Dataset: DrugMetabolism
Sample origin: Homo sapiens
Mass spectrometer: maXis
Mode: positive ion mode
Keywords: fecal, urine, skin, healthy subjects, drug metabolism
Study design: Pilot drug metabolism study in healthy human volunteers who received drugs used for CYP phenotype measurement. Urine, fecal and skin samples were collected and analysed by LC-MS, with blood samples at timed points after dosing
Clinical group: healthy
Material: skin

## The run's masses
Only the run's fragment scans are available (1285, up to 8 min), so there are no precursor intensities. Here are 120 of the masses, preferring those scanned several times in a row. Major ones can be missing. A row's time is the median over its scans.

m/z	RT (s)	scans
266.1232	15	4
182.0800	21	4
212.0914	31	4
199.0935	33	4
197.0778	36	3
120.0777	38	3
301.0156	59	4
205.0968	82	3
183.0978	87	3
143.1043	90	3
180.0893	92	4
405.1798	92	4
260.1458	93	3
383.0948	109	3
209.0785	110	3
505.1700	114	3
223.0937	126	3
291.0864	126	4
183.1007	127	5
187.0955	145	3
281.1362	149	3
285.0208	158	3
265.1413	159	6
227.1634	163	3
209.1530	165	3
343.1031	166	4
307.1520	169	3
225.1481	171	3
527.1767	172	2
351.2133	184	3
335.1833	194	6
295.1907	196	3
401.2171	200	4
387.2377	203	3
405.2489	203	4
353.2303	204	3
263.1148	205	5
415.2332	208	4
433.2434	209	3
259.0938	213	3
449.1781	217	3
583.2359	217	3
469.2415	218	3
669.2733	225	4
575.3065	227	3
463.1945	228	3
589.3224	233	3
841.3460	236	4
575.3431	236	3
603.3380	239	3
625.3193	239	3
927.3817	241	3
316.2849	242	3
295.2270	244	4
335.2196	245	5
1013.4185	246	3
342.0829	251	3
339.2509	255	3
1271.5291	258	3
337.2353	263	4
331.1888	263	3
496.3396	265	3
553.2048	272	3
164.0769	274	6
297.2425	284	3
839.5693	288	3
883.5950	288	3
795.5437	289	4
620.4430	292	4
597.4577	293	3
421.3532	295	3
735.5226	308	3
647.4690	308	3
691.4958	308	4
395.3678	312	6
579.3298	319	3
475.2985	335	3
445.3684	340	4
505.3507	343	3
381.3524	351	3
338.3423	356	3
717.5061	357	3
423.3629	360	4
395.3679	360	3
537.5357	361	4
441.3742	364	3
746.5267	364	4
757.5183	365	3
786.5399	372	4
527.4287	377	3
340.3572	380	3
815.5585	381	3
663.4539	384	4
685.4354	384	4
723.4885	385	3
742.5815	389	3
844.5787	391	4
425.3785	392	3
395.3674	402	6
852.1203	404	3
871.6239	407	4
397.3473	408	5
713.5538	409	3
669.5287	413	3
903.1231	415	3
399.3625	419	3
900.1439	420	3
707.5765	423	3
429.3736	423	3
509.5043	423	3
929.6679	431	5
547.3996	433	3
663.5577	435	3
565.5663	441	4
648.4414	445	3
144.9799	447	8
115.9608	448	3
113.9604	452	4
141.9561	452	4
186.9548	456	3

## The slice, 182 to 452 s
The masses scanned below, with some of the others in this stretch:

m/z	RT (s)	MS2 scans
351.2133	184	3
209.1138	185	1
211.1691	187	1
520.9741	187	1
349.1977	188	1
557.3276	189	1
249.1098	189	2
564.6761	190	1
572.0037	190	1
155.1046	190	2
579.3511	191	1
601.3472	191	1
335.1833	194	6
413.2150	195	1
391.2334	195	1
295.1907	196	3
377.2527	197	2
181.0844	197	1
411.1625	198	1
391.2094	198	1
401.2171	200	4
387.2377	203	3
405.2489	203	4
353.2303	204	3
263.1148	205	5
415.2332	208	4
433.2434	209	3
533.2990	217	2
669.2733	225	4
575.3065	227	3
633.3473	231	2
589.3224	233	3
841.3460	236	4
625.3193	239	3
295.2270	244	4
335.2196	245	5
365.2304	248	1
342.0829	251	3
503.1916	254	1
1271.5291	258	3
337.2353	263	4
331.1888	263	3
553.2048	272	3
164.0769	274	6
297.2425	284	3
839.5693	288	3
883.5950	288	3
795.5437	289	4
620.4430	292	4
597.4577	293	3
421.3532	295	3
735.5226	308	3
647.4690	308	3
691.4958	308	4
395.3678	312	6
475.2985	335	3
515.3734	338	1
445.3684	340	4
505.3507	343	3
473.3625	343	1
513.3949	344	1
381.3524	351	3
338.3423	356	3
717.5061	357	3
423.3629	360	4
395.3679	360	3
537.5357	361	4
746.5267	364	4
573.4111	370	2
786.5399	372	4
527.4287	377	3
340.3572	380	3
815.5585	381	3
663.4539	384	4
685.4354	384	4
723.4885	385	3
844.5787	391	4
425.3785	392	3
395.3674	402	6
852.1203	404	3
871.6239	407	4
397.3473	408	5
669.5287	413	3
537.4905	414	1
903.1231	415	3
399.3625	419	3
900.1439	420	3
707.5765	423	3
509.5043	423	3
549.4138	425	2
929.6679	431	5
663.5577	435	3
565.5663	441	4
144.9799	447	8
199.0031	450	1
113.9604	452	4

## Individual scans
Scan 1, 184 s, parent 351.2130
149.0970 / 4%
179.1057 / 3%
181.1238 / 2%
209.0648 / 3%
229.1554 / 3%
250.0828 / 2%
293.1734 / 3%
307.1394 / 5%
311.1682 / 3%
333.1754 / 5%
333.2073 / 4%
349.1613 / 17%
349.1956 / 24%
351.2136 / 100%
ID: Best ion formula, uncertain: C20H31O5+. This scan alone may not settle the call.

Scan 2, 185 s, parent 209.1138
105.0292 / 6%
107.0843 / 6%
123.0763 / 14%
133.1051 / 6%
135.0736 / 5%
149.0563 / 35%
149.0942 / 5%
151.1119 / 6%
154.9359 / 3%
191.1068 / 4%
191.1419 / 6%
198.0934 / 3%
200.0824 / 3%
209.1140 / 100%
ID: Best ion formula, uncertain: C10H18NaO3+. This scan alone may not settle the call.
Peaks:
  105.0292 C5H6NaO+
  123.0763 C6H12NaO+ loss of C4H6O2
  149.0563 C7H10NaO2+ loss of C3H8O
  149.0942 C8H14NaO+ loss of C2H4O2
  151.1119 C10H15O+
  209.1140 precursor

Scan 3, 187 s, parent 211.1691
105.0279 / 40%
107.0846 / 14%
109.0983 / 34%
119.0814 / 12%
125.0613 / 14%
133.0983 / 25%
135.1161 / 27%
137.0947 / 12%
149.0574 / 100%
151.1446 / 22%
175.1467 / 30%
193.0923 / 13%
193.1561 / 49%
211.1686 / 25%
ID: Best ion formula, uncertain: C13H23O2+. Much of the strong signal is not assigned to this ion.

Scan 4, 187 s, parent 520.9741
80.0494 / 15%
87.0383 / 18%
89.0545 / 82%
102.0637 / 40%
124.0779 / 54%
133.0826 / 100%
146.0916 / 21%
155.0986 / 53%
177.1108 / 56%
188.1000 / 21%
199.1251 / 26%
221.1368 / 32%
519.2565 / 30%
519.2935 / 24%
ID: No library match. No confident formula. By mass alone: 80.0494 C5H6N+.

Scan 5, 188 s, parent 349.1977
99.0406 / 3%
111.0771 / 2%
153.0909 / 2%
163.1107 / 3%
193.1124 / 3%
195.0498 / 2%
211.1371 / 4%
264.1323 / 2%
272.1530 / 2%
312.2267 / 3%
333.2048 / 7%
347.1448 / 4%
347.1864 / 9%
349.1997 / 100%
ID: The ion is C20H29O5+. This scan alone may not settle the call.

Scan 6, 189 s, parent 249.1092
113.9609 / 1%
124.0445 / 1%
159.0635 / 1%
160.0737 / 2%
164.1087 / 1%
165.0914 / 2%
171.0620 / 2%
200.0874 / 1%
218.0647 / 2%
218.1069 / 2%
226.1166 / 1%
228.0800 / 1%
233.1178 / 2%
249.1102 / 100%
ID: The ion is C12H18NaO4+. This ion alone may not settle the call.

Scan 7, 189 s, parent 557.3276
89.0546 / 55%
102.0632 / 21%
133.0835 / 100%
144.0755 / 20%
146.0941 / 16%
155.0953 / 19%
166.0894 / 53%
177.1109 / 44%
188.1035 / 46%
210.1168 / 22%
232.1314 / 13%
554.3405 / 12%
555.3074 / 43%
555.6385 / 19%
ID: Best ion formula, uncertain: C28H49N2O7S+. This ion alone may not settle the call.

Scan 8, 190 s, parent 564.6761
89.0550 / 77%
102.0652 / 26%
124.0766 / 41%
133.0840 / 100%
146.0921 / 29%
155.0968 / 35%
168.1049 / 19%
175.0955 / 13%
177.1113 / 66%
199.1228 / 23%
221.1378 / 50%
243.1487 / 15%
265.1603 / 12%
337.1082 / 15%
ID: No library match. No confident formula. By mass alone: 124.0766 C7H10NO+.

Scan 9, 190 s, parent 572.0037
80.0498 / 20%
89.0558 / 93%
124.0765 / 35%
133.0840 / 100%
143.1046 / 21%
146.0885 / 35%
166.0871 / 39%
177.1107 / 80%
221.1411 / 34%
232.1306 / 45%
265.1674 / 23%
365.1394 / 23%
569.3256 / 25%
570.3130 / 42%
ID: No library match. No confident formula. By mass alone: 124.0765 C7H10NO+, 80.0498 C5H6N+.

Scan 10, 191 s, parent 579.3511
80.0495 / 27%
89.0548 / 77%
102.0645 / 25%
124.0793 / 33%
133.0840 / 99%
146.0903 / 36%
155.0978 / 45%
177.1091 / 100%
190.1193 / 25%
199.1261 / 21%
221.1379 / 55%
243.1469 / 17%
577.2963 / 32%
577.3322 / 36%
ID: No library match. No confident formula. By mass alone: 146.0903 C5H12N3O2+, 102.0645 C3H8N3O+, 80.0495 C5H6N+.

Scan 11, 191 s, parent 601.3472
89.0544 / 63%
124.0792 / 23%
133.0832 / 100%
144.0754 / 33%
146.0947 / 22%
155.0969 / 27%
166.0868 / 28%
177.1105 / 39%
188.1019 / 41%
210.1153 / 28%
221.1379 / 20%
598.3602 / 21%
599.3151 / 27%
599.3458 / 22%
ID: Best ion formula, uncertain: C38H49O6+. This spectrum alone may not be enough to confirm it. Much of the strong signal is not assigned to this ion.

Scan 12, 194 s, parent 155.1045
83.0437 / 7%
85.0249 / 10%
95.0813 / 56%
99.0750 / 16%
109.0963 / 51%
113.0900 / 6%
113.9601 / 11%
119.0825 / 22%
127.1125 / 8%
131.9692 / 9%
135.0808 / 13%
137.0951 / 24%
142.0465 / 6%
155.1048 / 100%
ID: Best ion formula, uncertain: C7H16NaO2+. This scan alone may not settle the call.

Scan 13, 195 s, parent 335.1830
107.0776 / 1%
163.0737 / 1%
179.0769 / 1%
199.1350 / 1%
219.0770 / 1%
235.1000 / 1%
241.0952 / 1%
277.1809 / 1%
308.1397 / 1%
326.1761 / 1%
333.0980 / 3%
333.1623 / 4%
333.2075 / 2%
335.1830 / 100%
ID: Best ion formula, uncertain: C17H28NaO5+. This ion alone may not settle the call.

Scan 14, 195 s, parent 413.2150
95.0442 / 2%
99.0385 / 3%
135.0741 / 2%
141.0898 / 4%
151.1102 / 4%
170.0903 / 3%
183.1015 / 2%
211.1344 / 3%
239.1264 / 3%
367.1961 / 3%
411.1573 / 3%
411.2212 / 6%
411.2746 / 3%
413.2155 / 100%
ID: The ion is C19H34NaO8+. This ion alone may not settle the call.

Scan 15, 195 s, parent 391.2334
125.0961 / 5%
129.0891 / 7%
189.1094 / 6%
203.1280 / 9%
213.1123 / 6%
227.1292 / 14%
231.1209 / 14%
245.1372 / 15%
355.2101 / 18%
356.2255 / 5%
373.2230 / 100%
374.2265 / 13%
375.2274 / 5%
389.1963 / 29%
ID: Best ion formula, uncertain: C19H35O8+.
Peaks:
  125.0961 C8H13O+
  129.0891 C7H13O2+
  189.1094 C9H17O4+
  203.1280 C10H19O4+
  213.1123 C11H17O4+
  227.1292 C12H19O4+
  231.1209 C11H19O5+
  245.1372 C12H21O5+
  355.2101 C19H31O6+ loss of 2 H2O
  373.2230 C19H33O7+ loss of H2O

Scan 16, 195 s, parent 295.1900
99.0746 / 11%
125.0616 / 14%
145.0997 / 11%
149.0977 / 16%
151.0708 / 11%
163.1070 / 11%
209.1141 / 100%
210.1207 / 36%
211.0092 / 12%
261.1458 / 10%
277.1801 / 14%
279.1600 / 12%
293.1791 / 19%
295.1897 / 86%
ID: Best ion formula, uncertain: C17H27O4+.
Peaks:
  145.0997 C11H13+
  209.1141 C12H17O3+ loss of C5H10O
  261.1458 C16H21O3+
  277.1801 C17H25O3+ loss of H2O
  279.1600 C16H23O4+ loss of CH4
  295.1897 precursor

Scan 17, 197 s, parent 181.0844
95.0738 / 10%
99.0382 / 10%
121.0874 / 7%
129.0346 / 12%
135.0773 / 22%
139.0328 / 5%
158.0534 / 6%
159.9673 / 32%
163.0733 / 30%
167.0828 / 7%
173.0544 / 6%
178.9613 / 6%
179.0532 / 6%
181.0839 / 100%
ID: Best ion formula, uncertain: C10H13O3+. This scan alone may not settle the call.

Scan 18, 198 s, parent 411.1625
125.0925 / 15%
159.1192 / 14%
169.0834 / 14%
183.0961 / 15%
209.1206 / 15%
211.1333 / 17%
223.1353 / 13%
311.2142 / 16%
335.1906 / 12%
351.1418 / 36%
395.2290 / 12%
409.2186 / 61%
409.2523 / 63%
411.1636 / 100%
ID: Best ion formula, uncertain: C18H28NaO9+. This scan alone may not settle the call.

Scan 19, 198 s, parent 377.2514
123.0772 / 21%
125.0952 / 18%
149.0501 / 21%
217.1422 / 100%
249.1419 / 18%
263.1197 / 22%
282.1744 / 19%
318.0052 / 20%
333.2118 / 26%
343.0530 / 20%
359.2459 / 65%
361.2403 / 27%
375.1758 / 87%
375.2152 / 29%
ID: Best ion formula, uncertain: C19H37O7+. This scan alone may not settle the call. Much of the strong signal is not assigned to this ion.

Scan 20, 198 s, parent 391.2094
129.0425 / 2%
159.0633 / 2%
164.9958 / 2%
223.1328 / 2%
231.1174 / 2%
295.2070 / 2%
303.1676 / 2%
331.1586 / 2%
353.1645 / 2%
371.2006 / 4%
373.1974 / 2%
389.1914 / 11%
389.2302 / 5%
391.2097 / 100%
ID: Best ion formula, uncertain: C20H32NaO6+.

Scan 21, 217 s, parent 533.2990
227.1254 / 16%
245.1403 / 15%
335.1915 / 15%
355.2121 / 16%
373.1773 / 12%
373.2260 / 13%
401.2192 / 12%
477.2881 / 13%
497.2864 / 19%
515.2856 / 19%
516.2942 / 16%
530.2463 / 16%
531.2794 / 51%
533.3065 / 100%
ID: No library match. No confident formula. Mass differences fit H2O to 515.2856.

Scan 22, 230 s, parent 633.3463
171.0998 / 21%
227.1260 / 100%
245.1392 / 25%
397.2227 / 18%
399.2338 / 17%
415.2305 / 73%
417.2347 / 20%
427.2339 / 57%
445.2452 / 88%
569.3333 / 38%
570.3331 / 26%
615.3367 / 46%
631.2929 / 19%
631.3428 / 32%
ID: Ion C38H47F2N2O4+; neutral C38H46F2N2O4, RDBE 16; structure open.
Peaks:
  171.0998 C9H15O3+
  227.1260 C12H19O4+
  615.3367 C38H45F2N2O3+ loss of H2O

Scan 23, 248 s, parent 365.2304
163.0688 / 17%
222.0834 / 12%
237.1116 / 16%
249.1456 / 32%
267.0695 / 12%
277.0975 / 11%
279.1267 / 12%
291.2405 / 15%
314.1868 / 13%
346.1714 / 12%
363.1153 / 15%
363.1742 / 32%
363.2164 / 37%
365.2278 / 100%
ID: Best ion formula, uncertain: C19H34NaO5+. This spectrum alone may not be enough to confirm it.

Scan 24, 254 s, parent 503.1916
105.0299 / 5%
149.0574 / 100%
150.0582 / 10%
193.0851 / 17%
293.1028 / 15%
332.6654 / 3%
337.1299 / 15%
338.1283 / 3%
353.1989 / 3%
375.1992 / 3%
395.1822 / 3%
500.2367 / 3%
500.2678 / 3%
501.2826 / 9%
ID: C26H31O10+; most likely C26H30O10 as [M+H]+. No structure assigned.
Possible structures for C26H30O10 [M+H]+ (probability):
  22% O=C(CCC(=O)OCCOCCOC(=O)c1ccccc1)OCCOCCOC(=O)c1ccccc1 (in silico)
  78% other
Peaks:
  149.0574 C9H9O2+
  193.0851 C11H13O3+
  293.1028 C15H17O6+
  337.1299 C17H21O7+

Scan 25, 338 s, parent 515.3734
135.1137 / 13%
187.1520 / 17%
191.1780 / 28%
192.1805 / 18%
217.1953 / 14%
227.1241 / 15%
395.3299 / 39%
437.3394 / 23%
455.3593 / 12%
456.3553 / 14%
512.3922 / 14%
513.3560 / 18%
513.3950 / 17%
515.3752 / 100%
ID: Best ion formula, uncertain: C32H51O5+.

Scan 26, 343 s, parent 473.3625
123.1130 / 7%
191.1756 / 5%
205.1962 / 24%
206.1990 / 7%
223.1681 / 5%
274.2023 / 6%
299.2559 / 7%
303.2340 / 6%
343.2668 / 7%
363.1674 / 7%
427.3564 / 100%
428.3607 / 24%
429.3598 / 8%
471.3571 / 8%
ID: The ion is C30H49O4+.
Peaks:
  205.1962 C15H25+
  223.1681 C14H23O2+
  299.2559 C18H35O3+
  427.3564 C29H47O2+ loss of CH2O2

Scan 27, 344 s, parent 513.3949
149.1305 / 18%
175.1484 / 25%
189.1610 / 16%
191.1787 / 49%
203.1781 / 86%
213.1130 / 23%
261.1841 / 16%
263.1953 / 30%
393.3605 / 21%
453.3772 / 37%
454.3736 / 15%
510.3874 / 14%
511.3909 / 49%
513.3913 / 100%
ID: The ion is C33H53O4+.
Peaks:
  149.1305 C11H17+
  175.1484 C13H19+
  189.1610 C14H21+
  191.1787 C14H23+
  203.1781 C15H23+
  213.1130 C11H17O4+
  261.1841 C17H25O2+
  513.3913 precursor

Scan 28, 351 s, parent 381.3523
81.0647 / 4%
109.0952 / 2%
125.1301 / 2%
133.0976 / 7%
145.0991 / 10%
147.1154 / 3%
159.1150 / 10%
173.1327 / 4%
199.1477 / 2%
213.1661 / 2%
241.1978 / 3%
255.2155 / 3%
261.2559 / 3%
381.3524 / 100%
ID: The ion is C28H45+. Likely class: Steroids and steroid derivatives.
Peaks:
  145.0991 C11H13+
  147.1154 C11H15+
  159.1150 C12H15+
  173.1327 C13H17+
  199.1477 C15H19+
  261.2559 C19H33+
  381.3524 precursor

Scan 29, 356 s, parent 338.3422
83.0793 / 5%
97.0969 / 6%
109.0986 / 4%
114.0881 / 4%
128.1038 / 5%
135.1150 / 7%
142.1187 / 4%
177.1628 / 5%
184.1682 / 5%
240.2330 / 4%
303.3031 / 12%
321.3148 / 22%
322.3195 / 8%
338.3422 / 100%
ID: Lipid FA 22:1 amide (C22H43NO, [M+H]+); chains and positions are not fixed.
Peaks:
  135.1150 C10H15+
  177.1628 C13H21+
  184.1682 C11H22NO+
  240.2330 C15H30NO+ loss of C7H14
  303.3031 C22H39+ loss of H2O + NH3
  321.3148 C22H41O+ loss of NH3
  338.3422 precursor

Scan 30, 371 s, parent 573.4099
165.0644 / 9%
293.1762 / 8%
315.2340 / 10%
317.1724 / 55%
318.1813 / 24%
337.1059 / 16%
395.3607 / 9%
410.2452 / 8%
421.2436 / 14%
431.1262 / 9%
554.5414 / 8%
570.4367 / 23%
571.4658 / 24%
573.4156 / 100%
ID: Best ion formula, uncertain: C33H58NaO6+. This scan alone may not settle the call.

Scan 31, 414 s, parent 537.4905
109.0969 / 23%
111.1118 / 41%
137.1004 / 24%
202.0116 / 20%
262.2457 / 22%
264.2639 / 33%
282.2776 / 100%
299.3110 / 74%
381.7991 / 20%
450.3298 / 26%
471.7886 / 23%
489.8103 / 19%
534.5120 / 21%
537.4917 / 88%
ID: Best ion formula, uncertain: C34H65O4+. This ion alone may not settle the call. Much of the strong signal is not assigned to this ion.

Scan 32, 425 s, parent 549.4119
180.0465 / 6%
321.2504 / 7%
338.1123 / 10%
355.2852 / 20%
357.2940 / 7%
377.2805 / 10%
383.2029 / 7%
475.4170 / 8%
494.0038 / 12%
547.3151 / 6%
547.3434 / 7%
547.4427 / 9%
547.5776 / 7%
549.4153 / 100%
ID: Best ion formula, uncertain: C31H58NaO6+. This scan alone may not settle the call.

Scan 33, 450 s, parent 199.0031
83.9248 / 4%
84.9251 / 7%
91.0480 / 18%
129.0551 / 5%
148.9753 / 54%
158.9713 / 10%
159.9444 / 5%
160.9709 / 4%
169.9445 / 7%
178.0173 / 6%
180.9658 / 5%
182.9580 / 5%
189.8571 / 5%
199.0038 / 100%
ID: Likely inorganic or metal-containing ion. This scan alone may not settle the call.

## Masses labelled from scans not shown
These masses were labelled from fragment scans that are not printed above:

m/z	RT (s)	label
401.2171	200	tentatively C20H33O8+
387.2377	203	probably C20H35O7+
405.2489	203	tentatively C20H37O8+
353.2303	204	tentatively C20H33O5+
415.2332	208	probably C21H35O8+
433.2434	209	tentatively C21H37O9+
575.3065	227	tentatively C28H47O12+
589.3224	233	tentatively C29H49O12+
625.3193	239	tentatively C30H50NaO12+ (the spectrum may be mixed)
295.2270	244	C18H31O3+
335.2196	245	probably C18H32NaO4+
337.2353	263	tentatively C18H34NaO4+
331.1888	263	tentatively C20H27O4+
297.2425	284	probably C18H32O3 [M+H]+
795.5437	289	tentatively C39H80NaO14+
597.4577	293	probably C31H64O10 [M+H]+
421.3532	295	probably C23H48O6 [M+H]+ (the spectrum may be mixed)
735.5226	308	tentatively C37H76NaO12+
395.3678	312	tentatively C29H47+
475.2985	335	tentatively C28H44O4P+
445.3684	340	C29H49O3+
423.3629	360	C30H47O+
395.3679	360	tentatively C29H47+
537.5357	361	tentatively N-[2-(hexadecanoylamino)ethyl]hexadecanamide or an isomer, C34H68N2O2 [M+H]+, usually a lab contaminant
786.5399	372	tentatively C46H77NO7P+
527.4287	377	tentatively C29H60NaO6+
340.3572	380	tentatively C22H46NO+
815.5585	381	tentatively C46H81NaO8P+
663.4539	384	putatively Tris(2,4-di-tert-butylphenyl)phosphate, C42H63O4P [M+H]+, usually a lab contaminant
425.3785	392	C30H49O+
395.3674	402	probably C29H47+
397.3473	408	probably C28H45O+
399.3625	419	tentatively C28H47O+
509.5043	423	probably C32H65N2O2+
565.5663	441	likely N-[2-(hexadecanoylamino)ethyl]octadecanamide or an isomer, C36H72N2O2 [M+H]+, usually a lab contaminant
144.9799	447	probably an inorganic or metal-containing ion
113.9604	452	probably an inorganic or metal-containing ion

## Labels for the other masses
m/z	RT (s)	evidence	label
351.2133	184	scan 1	tentatively C20H31O5+
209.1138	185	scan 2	tentatively C10H18NaO3+
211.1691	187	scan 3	tentatively C13H23O2+ (the spectrum may be mixed)
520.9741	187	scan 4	unknown
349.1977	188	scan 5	probably C20H29O5+
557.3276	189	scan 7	tentatively C28H49N2O7S+
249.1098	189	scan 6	probably C12H18NaO4+
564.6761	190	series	likely a PEG-type polymer or detergent, one of a series 44.026 Da apart in neutral mass
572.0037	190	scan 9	unknown
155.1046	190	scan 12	tentatively C7H16NaO2+
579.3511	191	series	likely a PEG-type polymer or detergent, one of a series 44.026 Da apart in neutral mass
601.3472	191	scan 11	tentatively C38H49O6+ (the spectrum may be mixed), in a PEG-type series, so probably a contaminant
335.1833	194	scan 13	tentatively C17H28NaO5+
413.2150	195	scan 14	probably C19H34NaO8+
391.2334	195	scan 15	tentatively C19H35O8+
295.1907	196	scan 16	tentatively C17H27O4+
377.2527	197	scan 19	tentatively C19H37O7+ (the spectrum may be mixed)
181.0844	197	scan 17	tentatively C10H13O3+
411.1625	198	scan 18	tentatively C18H28NaO9+
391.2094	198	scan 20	tentatively C20H32NaO6+
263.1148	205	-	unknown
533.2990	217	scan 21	unknown
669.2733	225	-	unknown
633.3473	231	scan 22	C38H47F2N2O4+
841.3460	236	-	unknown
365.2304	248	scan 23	tentatively C19H34NaO5+
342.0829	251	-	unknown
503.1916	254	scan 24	probably C26H30O10 [M+H]+
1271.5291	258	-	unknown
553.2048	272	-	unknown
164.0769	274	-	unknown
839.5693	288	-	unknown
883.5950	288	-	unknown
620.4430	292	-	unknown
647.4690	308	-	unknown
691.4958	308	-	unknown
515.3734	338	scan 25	tentatively C32H51O5+
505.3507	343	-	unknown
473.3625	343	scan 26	C30H49O4+
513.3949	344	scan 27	C33H53O4+
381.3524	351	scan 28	C28H45+
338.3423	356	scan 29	FA 22:1 amide, C22H43NO [M+H]+, usually a lab contaminant
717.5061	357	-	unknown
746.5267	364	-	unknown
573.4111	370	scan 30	tentatively C33H58NaO6+
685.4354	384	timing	probably [M+Na]+ of the molecule that gives 663.4539 (putatively Tris(2,4-di-tert-butylphenyl)phosphate), usually a lab contaminant
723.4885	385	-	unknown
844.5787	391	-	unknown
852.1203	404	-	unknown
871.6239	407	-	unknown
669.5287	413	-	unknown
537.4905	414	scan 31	tentatively C34H65O4+ (the spectrum may be mixed)
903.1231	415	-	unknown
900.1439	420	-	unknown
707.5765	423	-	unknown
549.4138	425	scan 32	tentatively C31H58NaO6+
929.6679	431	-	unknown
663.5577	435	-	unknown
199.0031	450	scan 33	probably an inorganic or metal-containing ion

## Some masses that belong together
- At 384 s, 2 masses probably come from one molecule, putatively Tris(2,4-di-tert-butylphenyl)phosphate (C42H63O4P), usually a lab contaminant: 663.4539 [M+H]+ and 685.4354 [M+Na]+.